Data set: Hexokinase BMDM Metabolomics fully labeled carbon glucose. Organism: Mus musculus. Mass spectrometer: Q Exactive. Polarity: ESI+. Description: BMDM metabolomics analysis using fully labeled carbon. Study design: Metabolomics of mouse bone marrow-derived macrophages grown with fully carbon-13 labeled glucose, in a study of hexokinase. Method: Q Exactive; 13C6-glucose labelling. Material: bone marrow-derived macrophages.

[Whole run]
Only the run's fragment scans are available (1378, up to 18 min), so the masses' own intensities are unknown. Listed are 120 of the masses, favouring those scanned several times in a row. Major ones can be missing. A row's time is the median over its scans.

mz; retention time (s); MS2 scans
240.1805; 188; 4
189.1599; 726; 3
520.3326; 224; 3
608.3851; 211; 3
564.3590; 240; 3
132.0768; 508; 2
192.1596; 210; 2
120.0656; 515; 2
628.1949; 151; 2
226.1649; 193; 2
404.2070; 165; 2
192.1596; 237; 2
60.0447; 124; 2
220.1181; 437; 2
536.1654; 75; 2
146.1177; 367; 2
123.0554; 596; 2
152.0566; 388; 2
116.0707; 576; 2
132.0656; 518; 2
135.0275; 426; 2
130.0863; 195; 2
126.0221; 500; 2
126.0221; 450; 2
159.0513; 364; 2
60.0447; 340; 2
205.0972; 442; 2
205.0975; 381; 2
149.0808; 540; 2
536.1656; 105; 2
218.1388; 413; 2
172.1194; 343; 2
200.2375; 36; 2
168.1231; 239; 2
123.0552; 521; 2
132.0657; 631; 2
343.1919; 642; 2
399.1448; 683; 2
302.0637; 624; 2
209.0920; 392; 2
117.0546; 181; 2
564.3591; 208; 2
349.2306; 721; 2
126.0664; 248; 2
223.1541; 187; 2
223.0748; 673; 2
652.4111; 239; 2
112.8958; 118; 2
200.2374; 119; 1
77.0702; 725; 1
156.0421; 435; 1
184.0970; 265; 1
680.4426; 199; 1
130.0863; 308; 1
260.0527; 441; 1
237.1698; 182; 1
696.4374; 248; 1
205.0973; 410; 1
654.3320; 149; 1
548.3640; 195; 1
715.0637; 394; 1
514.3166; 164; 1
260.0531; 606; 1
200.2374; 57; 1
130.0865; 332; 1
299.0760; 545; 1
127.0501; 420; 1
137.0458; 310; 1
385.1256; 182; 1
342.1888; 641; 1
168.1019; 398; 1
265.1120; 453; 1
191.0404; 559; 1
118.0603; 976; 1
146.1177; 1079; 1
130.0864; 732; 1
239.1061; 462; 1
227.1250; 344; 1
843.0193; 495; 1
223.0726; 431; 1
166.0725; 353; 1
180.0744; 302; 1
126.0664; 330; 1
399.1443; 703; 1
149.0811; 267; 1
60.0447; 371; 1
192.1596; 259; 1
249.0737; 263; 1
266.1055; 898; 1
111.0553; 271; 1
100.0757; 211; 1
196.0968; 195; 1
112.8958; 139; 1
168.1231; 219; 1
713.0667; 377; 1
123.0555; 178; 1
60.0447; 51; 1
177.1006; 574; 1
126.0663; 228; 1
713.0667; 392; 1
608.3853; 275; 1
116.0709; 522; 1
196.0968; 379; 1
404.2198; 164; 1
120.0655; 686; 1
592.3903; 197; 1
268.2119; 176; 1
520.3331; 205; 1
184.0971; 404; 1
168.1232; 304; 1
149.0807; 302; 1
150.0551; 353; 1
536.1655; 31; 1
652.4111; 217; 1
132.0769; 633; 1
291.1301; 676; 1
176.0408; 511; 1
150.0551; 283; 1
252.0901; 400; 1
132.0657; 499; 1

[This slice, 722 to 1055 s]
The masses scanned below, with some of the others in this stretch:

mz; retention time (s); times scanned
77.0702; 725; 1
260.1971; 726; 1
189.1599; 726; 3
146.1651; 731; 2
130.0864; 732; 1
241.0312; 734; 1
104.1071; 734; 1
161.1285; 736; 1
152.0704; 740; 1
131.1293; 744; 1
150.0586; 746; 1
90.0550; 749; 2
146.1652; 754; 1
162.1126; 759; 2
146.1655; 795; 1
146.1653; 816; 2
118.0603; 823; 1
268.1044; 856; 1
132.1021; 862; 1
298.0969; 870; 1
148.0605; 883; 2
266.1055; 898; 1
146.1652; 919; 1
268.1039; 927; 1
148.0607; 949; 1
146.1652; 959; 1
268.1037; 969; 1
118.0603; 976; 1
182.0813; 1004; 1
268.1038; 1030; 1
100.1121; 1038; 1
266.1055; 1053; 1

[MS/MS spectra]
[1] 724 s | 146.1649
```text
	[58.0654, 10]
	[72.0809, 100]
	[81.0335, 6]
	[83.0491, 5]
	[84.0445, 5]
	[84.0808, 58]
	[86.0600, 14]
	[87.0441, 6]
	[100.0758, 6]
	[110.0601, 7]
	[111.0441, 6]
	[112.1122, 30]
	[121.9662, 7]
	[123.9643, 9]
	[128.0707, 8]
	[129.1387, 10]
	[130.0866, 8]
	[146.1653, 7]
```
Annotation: [M+H]+ of C7H19N3; probably spermidine, NCCCCNCCCN or a near isomer. Class: Organonitrogen compounds.
Candidates for C7H19N3 [M+H]+, with the chance of each: spermidine, NCCCCNCCCN (0.43) | not listed (0.57)
Annotated peaks: m/z 58.0654 C3H8N+ (loss of C4H12N2) | m/z 72.0809 C4H10N+ (loss of C3H10N2) | m/z 129.1387 C7H17N2+ (loss of NH3) | m/z 146.1653 C7H20N3+ (precursor)

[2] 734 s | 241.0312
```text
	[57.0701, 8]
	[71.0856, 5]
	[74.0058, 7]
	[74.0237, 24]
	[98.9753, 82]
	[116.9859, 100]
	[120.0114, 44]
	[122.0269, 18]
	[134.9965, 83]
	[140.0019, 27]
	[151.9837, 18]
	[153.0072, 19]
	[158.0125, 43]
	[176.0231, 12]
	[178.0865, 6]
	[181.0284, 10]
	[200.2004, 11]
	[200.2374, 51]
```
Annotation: Ion formula C6H13N2O4S2+; adduct and structure open. Much of the strong signal is not assigned to this ion.

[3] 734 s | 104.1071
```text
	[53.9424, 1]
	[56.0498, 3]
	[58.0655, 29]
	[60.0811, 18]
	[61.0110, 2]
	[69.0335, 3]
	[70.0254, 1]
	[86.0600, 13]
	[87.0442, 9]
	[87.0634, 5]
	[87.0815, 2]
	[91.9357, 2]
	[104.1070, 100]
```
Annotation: Tentatively Choline, C[N+](C)(C)CCO (C5H14NO, [M]+).
Candidates for C5H14NO [M]+, with the chance of each: Choline, C[N+](C)(C)CCO (0.55) | not listed (0.45)
Annotated peaks: m/z 56.0498 C3H6N+ | m/z 58.0655 C3H8N+ (loss of C2H6O) | m/z 60.0811 C3H10N+ (loss of C2H4O) | m/z 104.1070 C5H14NO+ (precursor)

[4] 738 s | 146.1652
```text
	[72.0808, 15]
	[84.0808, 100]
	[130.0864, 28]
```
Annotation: C7H19N3, seen as [M+H]+; assigned to spermidine, NCCCCNCCCN. Much of the strong signal is not assigned to this ion.

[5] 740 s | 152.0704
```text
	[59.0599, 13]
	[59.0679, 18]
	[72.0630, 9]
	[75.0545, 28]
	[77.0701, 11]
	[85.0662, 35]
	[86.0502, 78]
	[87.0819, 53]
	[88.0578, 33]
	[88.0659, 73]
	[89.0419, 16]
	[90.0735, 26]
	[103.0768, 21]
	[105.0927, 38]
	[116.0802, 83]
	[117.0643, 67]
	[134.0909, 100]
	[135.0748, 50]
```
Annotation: Tentative composition C8H10NO2+. Much of the strong signal is not assigned to this ion.

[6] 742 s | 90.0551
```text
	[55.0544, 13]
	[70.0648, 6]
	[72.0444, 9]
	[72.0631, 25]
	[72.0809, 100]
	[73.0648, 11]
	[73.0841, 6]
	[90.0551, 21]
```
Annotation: Ion formula C3H8NO2+; adduct and structure open. Much of the strong signal is not assigned to this ion.

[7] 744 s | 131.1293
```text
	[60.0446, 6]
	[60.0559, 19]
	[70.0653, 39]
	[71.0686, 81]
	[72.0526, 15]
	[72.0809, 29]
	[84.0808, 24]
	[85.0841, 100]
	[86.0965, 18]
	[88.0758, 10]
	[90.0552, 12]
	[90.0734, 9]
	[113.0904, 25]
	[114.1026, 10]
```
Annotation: Ion formula C5H15N4+; adduct and structure open.

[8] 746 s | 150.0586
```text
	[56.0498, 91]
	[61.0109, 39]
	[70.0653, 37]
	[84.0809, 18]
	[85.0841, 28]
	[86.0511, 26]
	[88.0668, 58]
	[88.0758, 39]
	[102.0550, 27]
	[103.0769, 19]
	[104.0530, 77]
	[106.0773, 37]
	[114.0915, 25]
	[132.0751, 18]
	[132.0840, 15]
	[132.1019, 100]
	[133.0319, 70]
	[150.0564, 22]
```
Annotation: Ion formula C5H12NO2S+; adduct and structure open.
Annotated peaks: m/z 56.0498 C3H6N+ (loss of C2H6O2S) | m/z 61.0109 C2H5S+ (loss of C3H7NO2) | m/z 70.0653 C4H8N+ (loss of CH4O2S) | m/z 84.0809 C5H10N+ (loss of H2O2S) | m/z 88.0758 C4H10NO+ (loss of CH2OS) | m/z 102.0550 C4H8NO2+ (loss of CH4S) | m/z 104.0530 C4H10NS+ (loss of CH2O2) | m/z 133.0319 C5H9O2S+ (loss of NH3)

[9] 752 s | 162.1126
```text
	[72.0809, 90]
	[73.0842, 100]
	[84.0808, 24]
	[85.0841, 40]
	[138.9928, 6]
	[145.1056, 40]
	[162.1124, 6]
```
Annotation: Ion formula C7H16NO3+; adduct and structure open. Much of the strong signal is not assigned to this ion.

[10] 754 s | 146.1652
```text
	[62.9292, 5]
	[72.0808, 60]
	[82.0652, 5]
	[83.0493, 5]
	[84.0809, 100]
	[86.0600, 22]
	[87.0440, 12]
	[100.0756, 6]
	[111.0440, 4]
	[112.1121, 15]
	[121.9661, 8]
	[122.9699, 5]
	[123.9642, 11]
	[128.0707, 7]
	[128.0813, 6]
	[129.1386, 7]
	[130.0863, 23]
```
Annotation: Likely spermidine, NCCCCNCCCN (C7H19N3, [M+H]+). Much of the strong signal is not assigned to this ion.

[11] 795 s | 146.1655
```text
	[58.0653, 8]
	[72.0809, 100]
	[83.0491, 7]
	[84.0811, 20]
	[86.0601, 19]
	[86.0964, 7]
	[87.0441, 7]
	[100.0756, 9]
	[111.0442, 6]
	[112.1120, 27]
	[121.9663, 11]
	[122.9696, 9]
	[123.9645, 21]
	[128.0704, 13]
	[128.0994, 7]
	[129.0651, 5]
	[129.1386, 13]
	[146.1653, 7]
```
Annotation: Likely spermidine, NCCCCNCCCN (C7H19N3, [M+H]+). Class: Organonitrogen compounds. A better scan would help confirm this.
Candidates for C7H19N3 [M+H]+, with the chance of each: spermidine, NCCCCNCCCN (0.84) | not listed (0.16)
Annotated peaks: m/z 58.0653 C3H8N+ (loss of C4H12N2) | m/z 72.0809 C4H10N+ (*CCCCN) | m/z 86.0964 C5H12N+ (loss of C2H8N2) | m/z 129.1386 C7H17N2+ (loss of NH3) | m/z 146.1653 C7H20N3+ (precursor)

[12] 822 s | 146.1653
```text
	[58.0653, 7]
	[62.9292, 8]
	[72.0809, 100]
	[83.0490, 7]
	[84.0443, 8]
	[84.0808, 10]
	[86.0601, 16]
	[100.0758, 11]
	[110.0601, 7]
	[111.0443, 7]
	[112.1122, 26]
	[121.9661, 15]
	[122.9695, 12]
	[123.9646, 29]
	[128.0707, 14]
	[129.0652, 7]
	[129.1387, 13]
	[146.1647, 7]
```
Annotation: Ion formula C7H20N3+; adduct and structure open. A better scan would help confirm this.

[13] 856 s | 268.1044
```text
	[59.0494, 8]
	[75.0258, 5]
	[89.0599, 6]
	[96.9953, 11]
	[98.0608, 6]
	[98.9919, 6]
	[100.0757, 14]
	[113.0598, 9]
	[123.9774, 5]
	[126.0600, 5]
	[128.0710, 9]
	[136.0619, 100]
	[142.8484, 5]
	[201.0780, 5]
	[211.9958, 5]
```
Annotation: Mass differences fit C5H8O4 to 136.0619. Formula candidates: C10H14N5O4+, score 0.79. If right, neutral C10H13N5O4, [M+H]+. If C10H14N5O4+: assigned ions: 136.0619 C5H6N5+, 128.0710 C6H10NO2+, 113.0598 C6H9O2+, 100.0757 C5H10NO+, 98.0608 C5H8NO+, 89.0599 C4H9O2+, 59.0494 C3H7O+.

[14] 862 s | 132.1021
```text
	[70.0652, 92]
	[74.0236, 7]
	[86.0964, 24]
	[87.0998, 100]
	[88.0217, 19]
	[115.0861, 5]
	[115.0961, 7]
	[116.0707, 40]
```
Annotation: Ion C6H14NO2+, likely [M+H]+ of C6H13NO2; structure open.
Candidates for C6H13NO2 [M+H]+, with the chance of each: Leucine, CC(C)CC(N)C(=O)O (0.37) | Isoleucine, CCC(C)C(N)C(=O)O (0.05) | not listed (0.58)
Annotated peaks: m/z 70.0652 C4H8N+ (loss of C2H6O2) | m/z 74.0236 C2H4NO2+ (loss of C4H10) | m/z 86.0964 C5H12N+ (loss of CH2O2) | m/z 116.0707 C5H10NO2+ (loss of CH4)

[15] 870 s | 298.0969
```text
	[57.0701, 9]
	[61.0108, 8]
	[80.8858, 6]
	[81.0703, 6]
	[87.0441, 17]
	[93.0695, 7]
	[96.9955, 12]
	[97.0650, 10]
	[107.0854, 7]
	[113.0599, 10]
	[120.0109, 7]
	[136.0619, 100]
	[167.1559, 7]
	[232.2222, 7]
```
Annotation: [M+H]+ of C11H15N5O3S; probably 5'-methylthioadenosine, CSCC1OC(n2cnc3c(N)ncnc32)C(O)C1O or a near isomer.
Candidates for C11H15N5O3S [M+H]+, with the chance of each: 5'-methylthioadenosine, CSCC1OC(n2cnc3c(N)ncnc32)C(O)C1O (0.21) | not listed (0.79)
Annotated peaks: m/z 57.0701 C4H9+ | m/z 61.0108 C2H5S+ | m/z 81.0703 C6H9+ | m/z 87.0441 C4H7O2+ | m/z 93.0695 C7H9+ | m/z 96.9955 CH5O3S+ | m/z 97.0650 C6H9O+ | m/z 107.0854 C8H11+ | m/z 113.0599 C6H9O2+ | m/z 120.0109 C3H6NO2S+ | m/z 136.0619 C5H6N5+

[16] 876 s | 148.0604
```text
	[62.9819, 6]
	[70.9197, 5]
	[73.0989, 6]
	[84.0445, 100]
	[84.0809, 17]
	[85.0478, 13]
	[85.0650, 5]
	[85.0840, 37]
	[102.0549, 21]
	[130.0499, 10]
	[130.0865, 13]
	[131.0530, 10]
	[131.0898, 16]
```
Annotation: [M+H]+ of C5H9NO4; probably glutamic acid, NC(CCC(=O)O)C(=O)O or a near isomer. Class: Carboxylic acids and derivatives.
Candidates for C5H9NO4 [M+H]+, with the chance of each: glutamic acid, NC(CCC(=O)O)C(=O)O (0.46) | not listed (0.54)
Annotated peaks: m/z 84.0445 C4H6NO+ (loss of CH2O2 + H2O) | m/z 102.0549 C4H8NO2+ (loss of CH2O2) | m/z 130.0499 C5H8NO3+ (loss of H2O)

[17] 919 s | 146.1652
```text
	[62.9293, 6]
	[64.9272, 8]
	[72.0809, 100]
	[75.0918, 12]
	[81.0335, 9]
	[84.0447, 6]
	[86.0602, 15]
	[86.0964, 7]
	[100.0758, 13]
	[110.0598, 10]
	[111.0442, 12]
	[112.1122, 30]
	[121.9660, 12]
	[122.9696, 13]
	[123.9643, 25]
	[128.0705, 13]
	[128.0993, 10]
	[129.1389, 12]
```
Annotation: Ion formula C7H20N3+; adduct and structure open. A better scan would help confirm this.

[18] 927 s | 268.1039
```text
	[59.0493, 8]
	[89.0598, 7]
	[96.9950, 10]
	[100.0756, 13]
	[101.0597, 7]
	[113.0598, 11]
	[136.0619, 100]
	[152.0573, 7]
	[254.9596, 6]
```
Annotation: Mass differences fit C5H8O4 to 136.0619. Formula candidates: C10H14N5O4+, score 0.67. If right, neutral C10H13N5O4, [M+H]+. If C10H14N5O4+: assigned product ions: 152.0573 C5H6N5O+, 136.0619 C5H6N5+, 113.0598 C6H9O2+, 101.0597 C5H9O2+, 100.0756 C5H10NO+, 89.0598 C4H9O2+, 59.0493 C3H7O+.

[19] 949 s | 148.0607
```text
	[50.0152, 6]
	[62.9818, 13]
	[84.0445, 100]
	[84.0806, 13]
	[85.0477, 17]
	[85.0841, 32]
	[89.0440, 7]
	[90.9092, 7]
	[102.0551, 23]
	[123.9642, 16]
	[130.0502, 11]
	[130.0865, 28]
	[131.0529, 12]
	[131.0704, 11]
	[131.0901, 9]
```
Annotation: [M+H]+ of C5H9NO4; probably glutamic acid, NC(CCC(=O)O)C(=O)O or a near isomer.

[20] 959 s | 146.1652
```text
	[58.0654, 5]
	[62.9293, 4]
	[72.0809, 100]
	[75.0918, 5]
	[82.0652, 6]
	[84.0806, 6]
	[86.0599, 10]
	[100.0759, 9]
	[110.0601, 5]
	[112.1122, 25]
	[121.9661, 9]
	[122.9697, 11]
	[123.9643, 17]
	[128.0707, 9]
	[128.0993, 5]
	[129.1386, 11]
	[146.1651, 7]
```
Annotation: Likely spermidine, NCCCCNCCCN (C7H19N3, [M+H]+). A better scan would help confirm this.
Candidates for C7H19N3 [M+H]+, with the chance of each: spermidine, NCCCCNCCCN (0.86) | not listed (0.14)
Annotated peaks: m/z 58.0654 C3H8N+ (loss of C4H12N2) | m/z 72.0809 C4H10N+ (*CCCCN) | m/z 75.0918 C3H11N2+ (loss of C4H9N) | m/z 129.1386 C7H17N2+ (loss of NH3) | m/z 146.1651 C7H20N3+ (precursor)

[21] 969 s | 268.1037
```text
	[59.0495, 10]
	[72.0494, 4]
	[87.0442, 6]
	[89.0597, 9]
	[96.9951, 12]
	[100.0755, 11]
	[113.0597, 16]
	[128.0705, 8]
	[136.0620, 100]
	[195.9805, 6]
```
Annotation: Mass differences fit C5H8O4 to 136.0620. By mass alone: 136.0620 C5H6N5+, 128.0705 C6H10NO2+, 113.0597 C6H9O2+, 100.0755 C5H10NO+, 89.0597 C4H9O2+, 87.0442 C4H7O2+, 59.0495 C3H7O+. Formula candidates: C10H14N5O4+, score 0.28.

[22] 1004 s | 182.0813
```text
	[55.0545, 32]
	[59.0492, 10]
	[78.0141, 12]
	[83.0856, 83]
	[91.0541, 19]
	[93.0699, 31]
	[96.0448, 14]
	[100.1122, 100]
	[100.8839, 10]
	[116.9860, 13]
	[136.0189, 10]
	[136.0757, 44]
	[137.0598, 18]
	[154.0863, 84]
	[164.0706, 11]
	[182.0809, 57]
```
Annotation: Ion formula C9H12NO3+; adduct and structure open.
Candidates for C9H11NO3 [M+H]+, with the chance of each: Tyrosine, NC(Cc1ccc(O)cc1)C(=O)O (0.16) | CC12C(=O)N=C(O)C1C1CCC2O1 (0.05) | not listed (0.79)
Annotated peaks: m/z 55.0545 C4H7+ | m/z 59.0492 C3H7O+ | m/z 83.0856 C6H11+ (loss of C3HNO3) | m/z 91.0541 C7H7+ (loss of C2H5NO3) | m/z 93.0699 C7H9+ (loss of C2H3NO3) | m/z 96.0448 C5H6NO+ (loss of C4H6O2) | m/z 136.0757 C8H10NO+ (loss of CH2O2) | m/z 137.0598 C8H9O2+ (loss of CH3NO) | m/z 154.0863 C8H12NO2+ (loss of CO) | m/z 164.0706 C9H10NO2+ (loss of H2O) | m/z 182.0809 C9H12NO3+ (precursor)

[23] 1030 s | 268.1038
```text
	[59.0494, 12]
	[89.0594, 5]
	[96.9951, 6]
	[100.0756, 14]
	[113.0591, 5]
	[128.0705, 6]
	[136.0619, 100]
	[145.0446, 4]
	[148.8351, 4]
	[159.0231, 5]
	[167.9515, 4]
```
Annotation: Mass differences fit C5H8O4 to 136.0619. By mass alone: 136.0619 C5H6N5+, 128.0705 C6H10NO2+, 100.0756 C5H10NO+, 59.0494 C3H7O+. Formula candidates: C10H14N5O4+, score 0.35.

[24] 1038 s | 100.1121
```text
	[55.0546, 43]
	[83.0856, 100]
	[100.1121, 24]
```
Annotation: Ion formula C6H14N+; adduct and structure open.
Annotated peaks: m/z 55.0546 C4H7+ (loss of C2H7N) | m/z 83.0856 C6H11+ (loss of NH3) | m/z 100.1121 C6H14N+ (precursor)

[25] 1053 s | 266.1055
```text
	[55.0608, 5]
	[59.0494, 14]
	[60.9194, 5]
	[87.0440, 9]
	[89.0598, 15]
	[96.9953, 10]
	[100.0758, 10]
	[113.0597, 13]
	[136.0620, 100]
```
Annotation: By mass alone: 136.0620 C5H6N5+, 113.0597 C6H9O2+, 100.0758 C5H10NO+, 89.0598 C4H9O2+, 87.0440 C4H7O2+, 59.0494 C3H7O+.

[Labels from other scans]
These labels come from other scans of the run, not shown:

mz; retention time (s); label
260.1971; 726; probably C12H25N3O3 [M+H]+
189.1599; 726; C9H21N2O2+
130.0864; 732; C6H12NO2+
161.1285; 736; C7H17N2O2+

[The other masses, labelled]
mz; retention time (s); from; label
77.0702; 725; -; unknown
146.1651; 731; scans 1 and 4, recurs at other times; likely spermidine or an isomer, C7H19N3 [M+H]+ (perhaps background, or a peak's tail)
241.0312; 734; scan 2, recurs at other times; probably C6H13N2O4S2+ (the spectrum may be mixed) (perhaps background, or a peak's tail)
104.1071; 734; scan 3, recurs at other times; tentatively Choline, C5H14NO [M]+ (perhaps background, or a peak's tail)
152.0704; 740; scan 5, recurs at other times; tentatively C8H10NO2+ (the spectrum may be mixed) (perhaps background, or a peak's tail)
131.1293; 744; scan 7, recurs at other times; probably C5H15N4+ (perhaps background, or a peak's tail)
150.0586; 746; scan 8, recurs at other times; C5H12NO2S+ (perhaps background, or a peak's tail)
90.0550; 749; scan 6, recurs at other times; probably C3H8NO2+ (the spectrum may be mixed) (perhaps background, or a peak's tail)
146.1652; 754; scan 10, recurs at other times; likely spermidine, C7H19N3 [M+H]+ (the spectrum may be mixed) (perhaps background, or a peak's tail)
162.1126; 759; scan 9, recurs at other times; probably C7H16NO3+ (the spectrum may be mixed) (perhaps background, or a peak's tail)
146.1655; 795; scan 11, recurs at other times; likely spermidine, C7H19N3 [M+H]+ (perhaps background, or a peak's tail)
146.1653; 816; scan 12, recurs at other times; probably C7H20N3+ (perhaps background, or a peak's tail)
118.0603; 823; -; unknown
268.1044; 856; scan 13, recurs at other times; unknown (perhaps background, or a peak's tail)
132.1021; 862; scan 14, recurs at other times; probably C6H13NO2 [M+H]+ (perhaps background, or a peak's tail)
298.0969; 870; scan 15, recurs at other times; likely 5'-methylthioadenosine or an isomer, C11H15N5O3S [M+H]+ (perhaps background, or a peak's tail)
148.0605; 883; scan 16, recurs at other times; likely glutamic acid or an isomer, C5H9NO4 [M+H]+ (perhaps background, or a peak's tail)
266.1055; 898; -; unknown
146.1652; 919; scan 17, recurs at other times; probably C7H20N3+ (perhaps background, or a peak's tail)
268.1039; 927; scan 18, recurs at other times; unknown (perhaps background, or a peak's tail)
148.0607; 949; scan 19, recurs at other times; likely glutamic acid or an isomer, C5H9NO4 [M+H]+ (perhaps background, or a peak's tail)
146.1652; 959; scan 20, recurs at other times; likely spermidine, C7H19N3 [M+H]+ (perhaps background, or a peak's tail)
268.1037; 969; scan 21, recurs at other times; unknown (perhaps background, or a peak's tail)
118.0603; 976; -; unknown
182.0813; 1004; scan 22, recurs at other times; C9H12NO3+ (perhaps background, or a peak's tail)
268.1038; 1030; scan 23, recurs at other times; unknown (perhaps background, or a peak's tail)
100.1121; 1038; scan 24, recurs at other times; C6H14N+ (perhaps background, or a peak's tail)
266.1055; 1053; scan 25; unknown